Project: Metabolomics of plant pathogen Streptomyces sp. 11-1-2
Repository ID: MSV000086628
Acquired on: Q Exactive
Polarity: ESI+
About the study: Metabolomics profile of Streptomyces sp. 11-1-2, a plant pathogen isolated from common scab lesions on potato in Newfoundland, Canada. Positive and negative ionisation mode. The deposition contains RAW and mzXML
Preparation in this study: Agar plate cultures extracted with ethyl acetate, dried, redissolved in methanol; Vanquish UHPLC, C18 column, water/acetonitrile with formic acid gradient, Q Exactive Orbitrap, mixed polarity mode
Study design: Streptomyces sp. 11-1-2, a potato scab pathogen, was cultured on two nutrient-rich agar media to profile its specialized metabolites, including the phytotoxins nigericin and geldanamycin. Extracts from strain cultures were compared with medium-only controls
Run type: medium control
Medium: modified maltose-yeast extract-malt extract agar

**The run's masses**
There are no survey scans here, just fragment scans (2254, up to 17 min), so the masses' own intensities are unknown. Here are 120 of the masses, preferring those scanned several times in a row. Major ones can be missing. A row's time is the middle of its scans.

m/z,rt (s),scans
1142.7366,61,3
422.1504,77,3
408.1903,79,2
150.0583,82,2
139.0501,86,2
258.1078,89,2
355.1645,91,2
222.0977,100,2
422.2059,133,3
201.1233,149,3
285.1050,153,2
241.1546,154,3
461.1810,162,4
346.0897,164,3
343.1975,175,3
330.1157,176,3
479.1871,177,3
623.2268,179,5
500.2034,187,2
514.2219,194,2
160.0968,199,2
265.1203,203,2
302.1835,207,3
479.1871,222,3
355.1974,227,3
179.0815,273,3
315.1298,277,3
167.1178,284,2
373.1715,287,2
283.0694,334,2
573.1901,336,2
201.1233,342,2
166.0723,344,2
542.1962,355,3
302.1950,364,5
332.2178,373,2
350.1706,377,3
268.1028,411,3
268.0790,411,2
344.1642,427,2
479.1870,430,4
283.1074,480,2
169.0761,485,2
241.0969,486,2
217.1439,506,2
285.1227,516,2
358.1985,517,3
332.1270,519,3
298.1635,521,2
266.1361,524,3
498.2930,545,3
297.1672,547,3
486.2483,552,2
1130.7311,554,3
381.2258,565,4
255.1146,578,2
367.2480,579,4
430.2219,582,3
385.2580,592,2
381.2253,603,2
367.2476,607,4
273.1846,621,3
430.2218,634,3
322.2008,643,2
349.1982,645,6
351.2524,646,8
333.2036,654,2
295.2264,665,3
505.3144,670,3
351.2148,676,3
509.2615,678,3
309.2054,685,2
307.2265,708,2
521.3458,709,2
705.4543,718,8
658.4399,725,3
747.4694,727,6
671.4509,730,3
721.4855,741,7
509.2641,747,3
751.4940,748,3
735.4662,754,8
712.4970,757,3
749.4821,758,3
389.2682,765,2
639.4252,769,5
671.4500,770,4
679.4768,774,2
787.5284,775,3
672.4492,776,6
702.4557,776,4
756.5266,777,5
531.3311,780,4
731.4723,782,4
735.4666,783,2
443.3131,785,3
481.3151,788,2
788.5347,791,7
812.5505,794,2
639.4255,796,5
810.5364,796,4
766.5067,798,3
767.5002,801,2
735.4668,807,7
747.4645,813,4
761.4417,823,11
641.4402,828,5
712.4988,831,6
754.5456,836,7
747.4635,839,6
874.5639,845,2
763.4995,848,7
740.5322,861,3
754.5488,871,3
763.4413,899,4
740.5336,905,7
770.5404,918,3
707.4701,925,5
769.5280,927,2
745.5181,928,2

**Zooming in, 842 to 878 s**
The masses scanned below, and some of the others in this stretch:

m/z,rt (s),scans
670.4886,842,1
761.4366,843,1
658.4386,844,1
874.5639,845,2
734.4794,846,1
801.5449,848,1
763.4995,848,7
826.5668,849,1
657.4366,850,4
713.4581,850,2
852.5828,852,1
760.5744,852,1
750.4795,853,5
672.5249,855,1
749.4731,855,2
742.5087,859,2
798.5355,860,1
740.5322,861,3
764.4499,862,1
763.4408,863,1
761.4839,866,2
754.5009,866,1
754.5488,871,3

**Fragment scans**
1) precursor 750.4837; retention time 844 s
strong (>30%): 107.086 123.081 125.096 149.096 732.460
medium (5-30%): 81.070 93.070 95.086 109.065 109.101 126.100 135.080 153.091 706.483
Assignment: By mass alone: 149.096 C10H13O+, 135.080 C9H11O+, 125.096 C8H13O+, 123.081 C8H11O+, 109.101 C8H13+, 109.065 C7H9O+, 107.086 C8H11+, 95.086 C7H11+, 93.070 C7H9+, 81.070 C6H9+. Tentative formulas, best first: C47H64N3O5+ 0.09.

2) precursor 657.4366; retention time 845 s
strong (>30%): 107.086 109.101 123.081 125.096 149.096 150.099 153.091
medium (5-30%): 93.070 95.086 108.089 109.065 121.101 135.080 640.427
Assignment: [M+H]+ of C39H60O8; a weak lead is C=CC=CCCC1OC2CCC3(C)OC4C(O)CC5(C)OC(CCC=C(C)C(C)=CC=O)C(C)CC5OC4CC3OC2CCC1(C)O or something close to it. (p = 0.51).
Peaks: 93.070 C7H9+ | 95.086 C7H11+ | 107.086 C8H11+ | 109.065 C7H9O+ | 109.101 C8H13+ | 121.101 C9H13+ | 123.081 C8H11O+ | 125.096 C8H13O+ | 135.080 C9H11O+ | 149.096 C10H13O+ | 153.091 C9H13O2+
Possible structures for C39H60O8 [M+H]+ (probability): C=CC=CCCC1OC2CCC3(C)OC4C(O)CC5(C)OC(CCC=C(C)C(C)=CC=O)C(C)CC5OC4CC3OC2CCC1(C)O: 0.21 | C=CC=CCCC1CC(C)(O)CC2OC3CC4OC5CC(C)C(CCC=C(C)C(C)=CC=O)OC5(C)CC(O)C4OC3(C)CCC2O1: 0.10 | not listed: 0.69

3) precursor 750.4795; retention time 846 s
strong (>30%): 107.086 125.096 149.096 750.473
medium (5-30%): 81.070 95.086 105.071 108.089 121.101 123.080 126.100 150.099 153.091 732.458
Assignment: By mass alone: 149.096 C10H13O+, 125.096 C8H13O+, 123.080 C8H11O+, 107.086 C8H11+, 95.086 C7H11+, 81.070 C6H9+.

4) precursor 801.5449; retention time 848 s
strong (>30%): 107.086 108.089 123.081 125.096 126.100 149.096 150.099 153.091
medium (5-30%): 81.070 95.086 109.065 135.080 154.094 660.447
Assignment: By mass alone: 149.096 C10H13O+, 135.080 C9H11O+, 125.096 C8H13O+, 123.081 C8H11O+, 109.065 C7H9O+, 107.086 C8H11+, 95.086 C7H11+, 81.070 C6H9+.

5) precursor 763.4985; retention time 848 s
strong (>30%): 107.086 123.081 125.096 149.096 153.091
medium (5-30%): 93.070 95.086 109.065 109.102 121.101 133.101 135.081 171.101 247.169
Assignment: Best ion formula, uncertain: C43H71O11+. (p = 0.54).
Peaks: 93.070 C7H9+ | 95.086 C7H11+ | 107.086 C8H11+ | 109.065 C7H9O+ | 109.102 C8H13+ | 121.101 C9H13+ | 123.081 C8H11O+ | 125.096 C8H13O+ | 133.101 C10H13+ | 135.081 C9H11O+ | 149.096 C10H13O+ | 153.091 C9H13O2+ | 171.101 C9H15O3+ | 247.169 C16H23O2+

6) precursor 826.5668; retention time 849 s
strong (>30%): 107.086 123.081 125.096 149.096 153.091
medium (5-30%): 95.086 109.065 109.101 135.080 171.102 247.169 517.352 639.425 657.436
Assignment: C45H80NO12+; most likely C45H76O12 as [M+NH4]+. No structure assigned. (p = 0.84).
Peaks: 95.086 C7H11+ | 107.086 C8H11+ | 109.065 C7H9O+ | 109.101 C8H13+ | 123.081 C8H11O+ | 125.096 C8H13O+ | 135.080 C9H11O+ | 149.096 C10H13O+ | 153.091 C9H13O2+ | 171.102 C9H15O3+ | 247.169 C16H23O2+ | 517.352 C31H49O6+
Possible structures for C45H76O12 [M+NH4]+ (probability): COC1CC(CC2CCC(C)C(C(C)C(=O)O)O2)OC2(OC(C)(C3CCC(C)(C4OC(C5OC(COC(=O)C(C)C)(OC)C(C)CC5C)CC4C)O3)CC2C)C1C: 0.09 | COC(=O)C(C)C1OC(CC2CC(OC)C(C)C3(O2)OC(C)(C2CCC(C)(C4OC(C5OC(O)(COC(=O)C(C)C)C(C)CC5C)CC4C)O2)CC3C)CCC1C (in silico): 0.03 | not listed: 0.88

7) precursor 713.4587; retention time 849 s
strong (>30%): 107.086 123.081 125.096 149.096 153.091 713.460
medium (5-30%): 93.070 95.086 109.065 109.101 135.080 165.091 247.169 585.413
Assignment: By mass alone: 149.096 C10H13O+, 135.080 C9H11O+, 125.096 C8H13O+, 123.081 C8H11O+, 109.101 C8H13+, 109.065 C7H9O+, 107.086 C8H11+, 95.086 C7H11+, 93.070 C7H9+. Tentative formulas, best first: C35H70O12P+ 0.27; C37H65N2O11+ 0.14.

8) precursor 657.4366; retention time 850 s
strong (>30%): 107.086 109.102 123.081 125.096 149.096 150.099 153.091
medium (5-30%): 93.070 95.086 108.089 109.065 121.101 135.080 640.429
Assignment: [M+H]+ of C39H60O8; a weak lead is C=CC=CCCC1OC2CCC3(C)OC4C(O)CC5(C)OC(CCC=C(C)C(C)=CC=O)C(C)CC5OC4CC3OC2CCC1(C)O or something close to it. (p = 0.51).
Peaks: 93.070 C7H9+ | 95.086 C7H11+ | 107.086 C8H11+ | 109.065 C7H9O+ | 109.102 C8H13+ | 121.101 C9H13+ | 123.081 C8H11O+ | 125.096 C8H13O+ | 135.080 C9H11O+ | 149.096 C10H13O+ | 153.091 C9H13O2+
Possible structures for C39H60O8 [M+H]+ (probability): C=CC=CCCC1OC2CCC3(C)OC4C(O)CC5(C)OC(CCC=C(C)C(C)=CC=O)C(C)CC5OC4CC3OC2CCC1(C)O: 0.21 | C=CC=CCCC1CC(C)(O)CC2OC3CC4OC5CC(C)C(CCC=C(C)C(C)=CC=O)OC5(C)CC(O)C4OC3(C)CCC2O1: 0.10 | not listed: 0.69

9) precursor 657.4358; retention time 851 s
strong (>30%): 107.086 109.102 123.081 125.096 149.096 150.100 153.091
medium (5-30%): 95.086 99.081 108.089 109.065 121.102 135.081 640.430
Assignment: [M+H]+ of C39H60O8; a weak lead is C=CC=CCCC1OC2CCC3(C)OC4C(O)CC5(C)OC(CCC=C(C)C(C)=CC=O)C(C)CC5OC4CC3OC2CCC1(C)O or something close to it. (p = 0.51).
Peaks: 95.086 C7H11+ | 99.081 C6H11O+ | 107.086 C8H11+ | 109.065 C7H9O+ | 109.102 C8H13+ | 121.102 C9H13+ | 123.081 C8H11O+ | 125.096 C8H13O+ | 135.081 C9H11O+ | 149.096 C10H13O+ | 153.091 C9H13O2+
Possible structures for C39H60O8 [M+H]+ (probability): C=CC=CCCC1OC2CCC3(C)OC4C(O)CC5(C)OC(CCC=C(C)C(C)=CC=O)C(C)CC5OC4CC3OC2CCC1(C)O: 0.21 | C=CC=CCCC1CC(C)(O)CC2OC3CC4OC5CC(C)C(CCC=C(C)C(C)=CC=O)OC5(C)CC(O)C4OC3(C)CCC2O1: 0.10 | not listed: 0.69

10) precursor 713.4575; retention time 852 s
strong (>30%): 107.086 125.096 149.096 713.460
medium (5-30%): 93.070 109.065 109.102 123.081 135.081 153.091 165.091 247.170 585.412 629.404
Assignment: By mass alone: 149.096 C10H13O+, 135.081 C9H11O+, 125.096 C8H13O+, 123.081 C8H11O+, 109.102 C8H13+, 109.065 C7H9O+, 107.086 C8H11+, 93.070 C7H9+. Tentative formulas, best first: C37H65N2O11+ 0.37.

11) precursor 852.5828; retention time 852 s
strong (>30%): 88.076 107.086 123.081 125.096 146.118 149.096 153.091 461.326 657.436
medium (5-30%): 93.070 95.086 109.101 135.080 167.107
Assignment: Best ion formula, uncertain: C47H82NO12+. (p = 0.83).
Peaks: 93.070 C7H9+ | 95.086 C7H11+ | 107.086 C8H11+ | 109.101 C8H13+ | 123.081 C8H11O+ | 125.096 C8H13O+ | 135.080 C9H11O+ | 149.096 C10H13O+ | 153.091 C9H13O2+ | 167.107 C10H15O2+ | 461.326 C28H45O5+

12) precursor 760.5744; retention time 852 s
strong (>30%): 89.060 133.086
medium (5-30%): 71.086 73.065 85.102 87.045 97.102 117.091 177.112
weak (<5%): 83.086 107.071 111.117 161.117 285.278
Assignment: [M+NH4]+ of C38H78O13; a weak lead is CCCCCCCCCCCCCCOCCOCCOCCOCCOCCOCCOCCOCCOCCOCCOCCOCCO or something close to it. (p = 0.52). Class: Organooxygen compounds.
Peaks: 71.086 C5H11+ | 73.065 C4H9O+ | 83.086 C6H11+ | 85.102 C6H13+ | 87.045 C4H7O2+ | 89.060 C4H9O2+ | 97.102 C7H13+ | 107.071 C4H11O3+ | 117.091 C6H13O2+ | 133.086 C6H13O3+ | 177.112 C8H17O4+ | 285.278 C18H37O2+

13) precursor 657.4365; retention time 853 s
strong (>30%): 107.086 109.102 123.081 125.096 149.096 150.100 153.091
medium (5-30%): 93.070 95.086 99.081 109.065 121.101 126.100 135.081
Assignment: [M+H]+ of C39H60O8; a weak lead is C=CC=CCCC1OC2CCC3(C)OC4C(O)CC5(C)OC(CCC=C(C)C(C)=CC=O)C(C)CC5OC4CC3OC2CCC1(C)O or something close to it. (p = 0.51).
Peaks: 93.070 C7H9+ | 95.086 C7H11+ | 99.081 C6H11O+ | 107.086 C8H11+ | 109.065 C7H9O+ | 109.102 C8H13+ | 121.101 C9H13+ | 123.081 C8H11O+ | 125.096 C8H13O+ | 135.081 C9H11O+ | 149.096 C10H13O+ | 153.091 C9H13O2+
Possible structures for C39H60O8 [M+H]+ (probability): C=CC=CCCC1OC2CCC3(C)OC4C(O)CC5(C)OC(CCC=C(C)C(C)=CC=O)C(C)CC5OC4CC3OC2CCC1(C)O: 0.21 | C=CC=CCCC1CC(C)(O)CC2OC3CC4OC5CC(C)C(CCC=C(C)C(C)=CC=O)OC5(C)CC(O)C4OC3(C)CCC2O1: 0.10 | not listed: 0.69

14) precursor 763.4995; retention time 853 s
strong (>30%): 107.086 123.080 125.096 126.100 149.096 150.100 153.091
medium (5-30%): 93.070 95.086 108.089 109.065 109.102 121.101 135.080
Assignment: Best ion formula, uncertain: C43H71O11+. (p = 0.54).
Peaks: 93.070 C7H9+ | 95.086 C7H11+ | 107.086 C8H11+ | 109.065 C7H9O+ | 109.102 C8H13+ | 121.101 C9H13+ | 123.080 C8H11O+ | 125.096 C8H13O+ | 135.080 C9H11O+ | 149.096 C10H13O+ | 153.091 C9H13O2+

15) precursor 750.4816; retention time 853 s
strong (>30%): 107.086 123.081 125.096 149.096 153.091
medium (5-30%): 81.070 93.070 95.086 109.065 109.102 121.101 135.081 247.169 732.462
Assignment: By mass alone: 149.096 C10H13O+, 135.081 C9H11O+, 125.096 C8H13O+, 123.081 C8H11O+, 121.101 C9H13+, 109.102 C8H13+, 109.065 C7H9O+, 107.086 C8H11+, 95.086 C7H11+, 93.070 C7H9+. Tentative formulas, best first: C38H72NO11S+ 0.18.

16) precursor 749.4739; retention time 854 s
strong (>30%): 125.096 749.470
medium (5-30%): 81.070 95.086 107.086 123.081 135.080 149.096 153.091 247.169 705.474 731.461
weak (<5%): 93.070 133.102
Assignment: Tentative formulas, best first: C44H65N2O8+ 0.74. Top candidate: [M+H]+ of C44H64N2O8. Assuming C44H65N2O8+: peaks explained: 153.091 C9H13O2+, 149.096 C10H13O+, 135.080 C9H11O+, 133.102 C10H13+, 125.096 C8H13O+, 123.081 C8H11O+, 107.086 C8H11+, 95.086 C7H11+, 93.070 C7H9+, 81.070 C6H9+.

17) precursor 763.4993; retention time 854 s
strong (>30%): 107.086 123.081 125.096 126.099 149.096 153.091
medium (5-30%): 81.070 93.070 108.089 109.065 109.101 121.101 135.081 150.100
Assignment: Best ion formula, uncertain: C43H71O11+. (p = 0.54).
Peaks: 81.070 C6H9+ | 93.070 C7H9+ | 107.086 C8H11+ | 109.065 C7H9O+ | 109.101 C8H13+ | 121.101 C9H13+ | 123.081 C8H11O+ | 125.096 C8H13O+ | 135.081 C9H11O+ | 149.096 C10H13O+ | 153.091 C9H13O2+

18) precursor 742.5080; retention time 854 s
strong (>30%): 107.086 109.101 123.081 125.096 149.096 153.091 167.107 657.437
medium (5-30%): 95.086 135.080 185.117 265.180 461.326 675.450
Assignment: [M+NH4]+ of C40H68O11; best candidate, uncertain: Nigericin, COC1CC(CC2CCC(C)C(C(C)C(=O)O)O2)OC2(OC(C)(C3CCC(C)(C4OC(C5OC(O)(CO)C(C)CC5C)CC4C)O3)CC2C)C1C. (p = 0.53).
Peaks: 95.086 C7H11+ | 107.086 C8H11+ | 109.101 C8H13+ | 123.081 C8H11O+ | 125.096 C8H13O+ | 135.080 C9H11O+ | 149.096 C10H13O+ | 153.091 C9H13O2+ | 167.107 C10H15O2+ | 185.117 C10H17O3+ | 265.180 C16H25O3+ | 461.326 C28H45O5+ | 657.437 C39H61O8+
Possible structures for C40H68O11 [M+NH4]+ (probability): Nigericin, COC1CC(CC2CCC(C)C(C(C)C(=O)O)O2)OC2(OC(C)(C3CCC(C)(C4OC(C5OC(O)(CO)C(C)CC5C)CC4C)O3)CC2C)C1C: 0.53 | Abierixin, COC1CC(CC(O)CCC(C)C=C(C)C(=O)O)OC2(OC(C)(C3CCC(C)(C4OC(C5OC(O)(CO)C(C)CC5C)CC4C)O3)CC2C)C1C: 0.12 | CC1CC(C)C(O)(CO)OC1C1CC(C)C(C2(C)CCC(C3(C)CC(C)C4(OC(CC5CCC(C)C(C(C)C(=O)O)O5)CC(CO)C4C)O3)O2)O1: 0.04 | not listed: 0.31

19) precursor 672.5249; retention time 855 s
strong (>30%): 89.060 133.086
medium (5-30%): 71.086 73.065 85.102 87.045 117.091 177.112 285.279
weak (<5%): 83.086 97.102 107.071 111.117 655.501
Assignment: [M+NH4]+ of C34H70O11; a weak lead is CCCCCCCCCCCCCCOCCOCCOCCOCCOCCOCCOCCOCCOCCOCCO or something close to it. (p = 0.58). Class: Organooxygen compounds.
Peaks: 71.086 C5H11+ | 73.065 C4H9O+ | 83.086 C6H11+ | 85.102 C6H13+ | 87.045 C4H7O2+ | 89.060 C4H9O2+ | 97.102 C7H13+ | 117.091 C6H13O2+ | 133.086 C6H13O3+ | 177.112 C8H17O4+ | 285.279 C18H37O2+

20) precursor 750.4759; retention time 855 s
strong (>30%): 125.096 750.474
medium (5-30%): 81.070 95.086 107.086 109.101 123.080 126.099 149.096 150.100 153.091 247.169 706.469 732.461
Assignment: Tentative formulas, best first: C34H73NO14P+ 0.70; C41H68NO11+ 0.29. Top candidate: [M+H]+ of C34H72NO14P. Assuming C34H73NO14P+: fragments: 247.169 C16H23O2+, 153.091 C9H13O2+, 149.096 C10H13O+, 125.096 C8H13O+, 123.080 C8H11O+, 109.101 C8H13+, 107.086 C8H11+, 95.086 C7H11+, 81.070 C6H9+.

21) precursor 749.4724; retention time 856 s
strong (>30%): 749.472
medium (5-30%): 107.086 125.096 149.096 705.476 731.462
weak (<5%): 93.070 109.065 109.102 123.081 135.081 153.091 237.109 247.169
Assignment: Precursor loses H2O to 731.462. By mass alone: 149.096 C10H13O+, 135.081 C9H11O+, 125.096 C8H13O+, 123.081 C8H11O+, 109.102 C8H13+, 109.065 C7H9O+, 107.086 C8H11+, 93.070 C7H9+. Tentative formulas, best first: C40H71NaO9P+ 0.17.

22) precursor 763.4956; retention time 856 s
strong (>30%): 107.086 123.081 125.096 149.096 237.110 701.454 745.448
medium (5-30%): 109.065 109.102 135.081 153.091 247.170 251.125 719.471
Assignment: Best ion formula, uncertain: C43H71O11+. (p = 0.54).
Peaks: 107.086 C8H11+ | 109.065 C7H9O+ | 109.102 C8H13+ | 123.081 C8H11O+ | 125.096 C8H13O+ | 135.081 C9H11O+ | 149.096 C10H13O+ | 153.091 C9H13O2+ | 247.170 C16H23O2+

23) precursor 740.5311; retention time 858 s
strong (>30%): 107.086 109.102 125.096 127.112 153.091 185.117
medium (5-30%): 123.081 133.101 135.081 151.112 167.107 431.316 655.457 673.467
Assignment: [M+NH4]+ of C41H70O10; a weak lead is Nigericin, (28S)-, COC1CC(CC2CCC(C)C(C(C)C(C)=O)O2)OC2(OC(C)(C3CCC(C)(C4OC(C5OC(O)(CO)C(C)CC5C)CC4C)O3)CC2C)C1C or something close to it. (p = 0.52).
Peaks: 107.086 C8H11+ | 109.102 C8H13+ | 123.081 C8H11O+ | 125.096 C8H13O+ | 127.112 C8H15O+ | 133.101 C10H13+ | 135.081 C9H11O+ | 151.112 C10H15O+ | 153.091 C9H13O2+ | 167.107 C10H15O2+ | 185.117 C10H17O3+ | 431.316 C27H43O4+ | 655.457 C40H63O7+ | 673.467 C40H65O8+
Possible structures for C41H70O10 [M+NH4]+ (probability): Nigericin, (28S)-, COC1CC(CC2CCC(C)C(C(C)C(C)=O)O2)OC2(OC(C)(C3CCC(C)(C4OC(C5OC(O)(CO)C(C)CC5C)CC4C)O3)CC2C)C1C: 0.07 | Grisorixin methyl ester, COC(=O)C(C)C1OC(CC2CC(OC)C(C)C3(O2)OC(C)(C2CCC(C)(C4OC(C5OC(C)(O)C(C)CC5C)CC4C)O2)CC3C)CCC1C: 0.05 | not listed: 0.88

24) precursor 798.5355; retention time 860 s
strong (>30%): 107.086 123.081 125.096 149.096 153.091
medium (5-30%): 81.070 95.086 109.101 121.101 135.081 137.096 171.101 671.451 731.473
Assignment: [M+NH4]+ of C43H72O12; a weak lead is COC(=O)C(C)C1OC(CC2CC(OC)C(C)C3(O2)OC(C)(C2CCC(C)(C4OC(C5OC(O)(COC(C)=O)C(C)CC5C)CC4C)O2)CC3C)CCC1C or something close to it. (p = 0.51).
Peaks: 81.070 C6H9+ | 95.086 C7H11+ | 107.086 C8H11+ | 109.101 C8H13+ | 121.101 C9H13+ | 123.081 C8H11O+ | 125.096 C8H13O+ | 135.081 C9H11O+ | 137.096 C9H13O+ | 149.096 C10H13O+ | 153.091 C9H13O2+ | 171.101 C9H15O3+ | 671.451 C40H63O8+ | 731.473 C42H67O10+
Possible structures for C43H72O12 [M+NH4]+ (probability): COC(=O)C(C)C1OC(CC2CC(OC)C(C)C3(O2)OC(C)(C2CCC(C)(C4OC(C5OC(O)(COC(C)=O)C(C)CC5C)CC4C)O2)CC3C)CCC1C: 0.20 | COC1CC(CC2CCC(C)C(C(C)C(=O)O)O2)OC2(OC(C)(C3CCC(C)(C4OC(C5OC(COC(C)=O)(OC)C(C)CC5C)CC4C)O3)CC2C)C1C (in silico): 0.03 | not listed: 0.77

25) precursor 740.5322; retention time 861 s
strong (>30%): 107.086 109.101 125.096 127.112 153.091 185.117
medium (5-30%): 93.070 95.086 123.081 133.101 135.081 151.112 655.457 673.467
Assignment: [M+NH4]+ of C41H70O10; a weak lead is Nigericin, (28S)-, COC1CC(CC2CCC(C)C(C(C)C(C)=O)O2)OC2(OC(C)(C3CCC(C)(C4OC(C5OC(O)(CO)C(C)CC5C)CC4C)O3)CC2C)C1C or something close to it. (p = 0.52).
Peaks: 93.070 C7H9+ | 95.086 C7H11+ | 107.086 C8H11+ | 109.101 C8H13+ | 123.081 C8H11O+ | 125.096 C8H13O+ | 127.112 C8H15O+ | 133.101 C10H13+ | 135.081 C9H11O+ | 151.112 C10H15O+ | 153.091 C9H13O2+ | 185.117 C10H17O3+ | 655.457 C40H63O7+ | 673.467 C40H65O8+
Possible structures for C41H70O10 [M+NH4]+ (probability): Nigericin, (28S)-, COC1CC(CC2CCC(C)C(C(C)C(C)=O)O2)OC2(OC(C)(C3CCC(C)(C4OC(C5OC(O)(CO)C(C)CC5C)CC4C)O3)CC2C)C1C: 0.07 | Grisorixin methyl ester, COC(=O)C(C)C1OC(CC2CC(OC)C(C)C3(O2)OC(C)(C2CCC(C)(C4OC(C5OC(C)(O)C(C)CC5C)CC4C)O2)CC3C)CCC1C: 0.05 | not listed: 0.88

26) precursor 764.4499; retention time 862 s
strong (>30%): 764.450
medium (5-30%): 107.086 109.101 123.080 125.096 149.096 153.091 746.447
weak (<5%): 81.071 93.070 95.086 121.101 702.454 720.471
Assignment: By mass alone: 149.096 C10H13O+, 125.096 C8H13O+, 123.080 C8H11O+, 121.101 C9H13+, 109.101 C8H13+, 107.086 C8H11+, 95.086 C7H11+, 93.070 C7H9+.

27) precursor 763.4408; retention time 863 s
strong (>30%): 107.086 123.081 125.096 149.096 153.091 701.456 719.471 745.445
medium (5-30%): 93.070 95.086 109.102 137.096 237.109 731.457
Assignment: Best ion formula, uncertain: C40H68KO11+. This ion alone may not settle the call. (p = 0.72).
Peaks: 93.070 C7H9+ | 95.086 C7H11+ | 107.086 C8H11+ | 109.102 C8H13+ | 123.081 C8H11O+ | 125.096 C8H13O+ | 137.096 C9H13O+ | 149.096 C10H13O+ | 153.091 C9H13O2+

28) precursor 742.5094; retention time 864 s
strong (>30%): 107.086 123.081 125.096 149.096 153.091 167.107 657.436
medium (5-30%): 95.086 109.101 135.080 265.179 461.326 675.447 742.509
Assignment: [M+NH4]+ of C40H68O11; best candidate, uncertain: Nigericin, COC1CC(CC2CCC(C)C(C(C)C(=O)O)O2)OC2(OC(C)(C3CCC(C)(C4OC(C5OC(O)(CO)C(C)CC5C)CC4C)O3)CC2C)C1C. (p = 0.53).
Peaks: 95.086 C7H11+ | 107.086 C8H11+ | 109.101 C8H13+ | 123.081 C8H11O+ | 125.096 C8H13O+ | 135.080 C9H11O+ | 149.096 C10H13O+ | 153.091 C9H13O2+ | 167.107 C10H15O2+ | 265.179 C16H25O3+ | 461.326 C28H45O5+ | 657.436 C39H61O8+ | 675.447 C39H63O9+ | 742.509 C40H72NO11+ (precursor)
Possible structures for C40H68O11 [M+NH4]+ (probability): Nigericin, COC1CC(CC2CCC(C)C(C(C)C(=O)O)O2)OC2(OC(C)(C3CCC(C)(C4OC(C5OC(O)(CO)C(C)CC5C)CC4C)O3)CC2C)C1C: 0.53 | Abierixin, COC1CC(CC(O)CCC(C)C=C(C)C(=O)O)OC2(OC(C)(C3CCC(C)(C4OC(C5OC(O)(CO)C(C)CC5C)CC4C)O3)CC2C)C1C: 0.12 | CC1CC(C)C(O)(CO)OC1C1CC(C)C(C2(C)CCC(C3(C)CC(C)C4(OC(CC5CCC(C)C(C(C)C(=O)O)O5)CC(CO)C4C)O3)O2)O1: 0.04 | not listed: 0.31

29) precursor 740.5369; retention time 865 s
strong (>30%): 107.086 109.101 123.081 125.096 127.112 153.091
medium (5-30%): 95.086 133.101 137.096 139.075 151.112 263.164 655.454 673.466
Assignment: By mass alone: 151.112 C10H15O+, 137.096 C9H13O+, 133.101 C10H13+, 127.112 C8H15O+, 125.096 C8H13O+, 123.081 C8H11O+, 109.101 C8H13+, 107.086 C8H11+, 95.086 C7H11+.

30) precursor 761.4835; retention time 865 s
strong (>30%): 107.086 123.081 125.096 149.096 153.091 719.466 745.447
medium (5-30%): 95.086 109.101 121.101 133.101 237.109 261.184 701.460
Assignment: By mass alone: 149.096 C10H13O+, 133.101 C10H13+, 125.096 C8H13O+, 123.081 C8H11O+, 121.101 C9H13+, 109.101 C8H13+, 107.086 C8H11+, 95.086 C7H11+.

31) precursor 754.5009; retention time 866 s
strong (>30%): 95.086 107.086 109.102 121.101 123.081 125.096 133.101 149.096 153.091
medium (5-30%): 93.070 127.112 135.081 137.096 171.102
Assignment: Tentative formulas, best first: C41H73NO9P+ 0.81. Top candidate: [M+H]+ of C41H72NO9P. Assuming C41H73NO9P+: peaks explained: 171.102 C9H15O3+, 153.091 C9H13O2+, 149.096 C10H13O+, 137.096 C9H13O+, 135.081 C9H11O+, 133.101 C10H13+, 127.112 C8H15O+, 125.096 C8H13O+, 123.081 C8H11O+, 121.101 C9H13+, 109.102 C8H13+, 107.086 C8H11+, 95.086 C7H11+, 93.070 C7H9+.

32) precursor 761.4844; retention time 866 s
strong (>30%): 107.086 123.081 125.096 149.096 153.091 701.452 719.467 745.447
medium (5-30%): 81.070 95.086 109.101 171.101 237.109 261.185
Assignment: By mass alone: 153.091 C9H13O2+, 149.096 C10H13O+, 125.096 C8H13O+, 109.101 C8H13+, 107.086 C8H11+, 95.086 C7H11+, 81.070 C6H9+.

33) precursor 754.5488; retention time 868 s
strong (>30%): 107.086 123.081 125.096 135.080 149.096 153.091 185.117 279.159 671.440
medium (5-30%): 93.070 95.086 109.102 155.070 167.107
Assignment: By mass alone: 155.070 C8H11O3+, 149.096 C10H13O+, 135.080 C9H11O+, 125.096 C8H13O+, 123.081 C8H11O+, 109.102 C8H13+, 107.086 C8H11+, 95.086 C7H11+, 93.070 C7H9+.

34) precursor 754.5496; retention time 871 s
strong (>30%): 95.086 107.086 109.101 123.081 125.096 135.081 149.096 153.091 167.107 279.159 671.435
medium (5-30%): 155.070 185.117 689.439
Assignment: C42H76NO10+; most likely C42H72O10 as [M+NH4]+. No structure assigned. (p = 0.75).
Peaks: 95.086 C7H11+ | 107.086 C8H11+ | 109.101 C8H13+ | 123.081 C8H11O+ | 125.096 C8H13O+ | 135.081 C9H11O+ | 149.096 C10H13O+ | 153.091 C9H13O2+ | 155.070 C8H11O3+ | 167.107 C10H15O2+ | 185.117 C10H17O3+ | 279.159 C16H23O4+
Possible structures for C42H72O10 [M+NH4]+ (probability): CCC(C(=O)O)C1CCC(C)C(C(C)C(O)C(C)C(=O)C(CC)C2OC3(CCCC4(CCC(C)(C5CCC(O)(CC)C(C)O5)O4)O3)C(C)CC2C)O1: 0.06 | CCC(C=O)C1CCC(C)C(C(C)C(O)C(C)C(=O)C(CC)C2OC3(CCC(O)C4(CCC(C)(C5CCC(O)(CC)C(C)O5)O4)O3)C(C)CC2C)O1: 0.06 | not listed: 0.88

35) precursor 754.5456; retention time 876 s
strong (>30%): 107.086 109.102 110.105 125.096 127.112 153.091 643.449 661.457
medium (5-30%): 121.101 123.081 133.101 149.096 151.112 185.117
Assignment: C42H76NO10+; most likely C42H72O10 as [M+NH4]+. No structure assigned. (p = 0.78).
Peaks: 107.086 C8H11+ | 109.102 C8H13+ | 121.101 C9H13+ | 123.081 C8H11O+ | 125.096 C8H13O+ | 127.112 C8H15O+ | 133.101 C10H13+ | 149.096 C10H13O+ | 151.112 C10H15O+ | 153.091 C9H13O2+ | 185.117 C10H17O3+

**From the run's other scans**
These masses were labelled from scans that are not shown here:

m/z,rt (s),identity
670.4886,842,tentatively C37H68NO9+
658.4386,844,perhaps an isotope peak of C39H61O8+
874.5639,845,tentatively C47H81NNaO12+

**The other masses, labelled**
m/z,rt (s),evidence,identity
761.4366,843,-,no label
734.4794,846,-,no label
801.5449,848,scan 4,no label
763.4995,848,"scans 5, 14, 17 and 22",tentatively C43H71O11+
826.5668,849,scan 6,probably C45H76O12 [M+NH4]+
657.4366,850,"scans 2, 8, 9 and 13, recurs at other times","tentatively C=CC=CCCC1OC2CCC3(C)OC4C(O)CC5(C)OC(CCC=C(C)C(C)=CC=O)C(C)CC5OC4CC3OC2CCC1(C)O or an isomer, C39H60O8 [M+H]+ (perhaps background, or a peak's tail)"
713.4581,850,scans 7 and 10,no label
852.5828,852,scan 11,tentatively C47H82NO12+
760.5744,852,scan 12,"tentatively CCCCCCCCCCCCCCOCCOCCOCCOCCOCCOCCOCCOCCOCCOCCOCCOCCO or an isomer, C38H78O13 [M+NH4]+, usually a lab contaminant"
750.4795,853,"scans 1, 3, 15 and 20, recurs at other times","no label (perhaps background, or a peak's tail)"
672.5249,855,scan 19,"tentatively CCCCCCCCCCCCCCOCCOCCOCCOCCOCCOCCOCCOCCOCCOCCO or an isomer, C34H70O11 [M+NH4]+, usually a lab contaminant"
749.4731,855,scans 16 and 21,no label
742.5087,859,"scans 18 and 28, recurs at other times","tentatively Nigericin, C40H68O11 [M+NH4]+ (perhaps background, or a peak's tail)"
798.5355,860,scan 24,"tentatively COC(=O)C(C)C1OC(CC2CC(OC)C(C)C3(O2)OC(C)(C2CCC(C)(C4OC(C5OC(O)(COC(C)=O)C(C)CC5C)CC4C)O2)CC3C)CCC1C or an isomer, C43H72O12 [M+NH4]+"
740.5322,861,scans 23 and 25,"tentatively Nigericin, (28S)- or an isomer, C41H70O10 [M+NH4]+"
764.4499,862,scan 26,no label
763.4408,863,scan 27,tentatively C40H68KO11+
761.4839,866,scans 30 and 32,no label
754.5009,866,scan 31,no label
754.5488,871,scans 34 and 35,probably C42H72O10 [M+NH4]+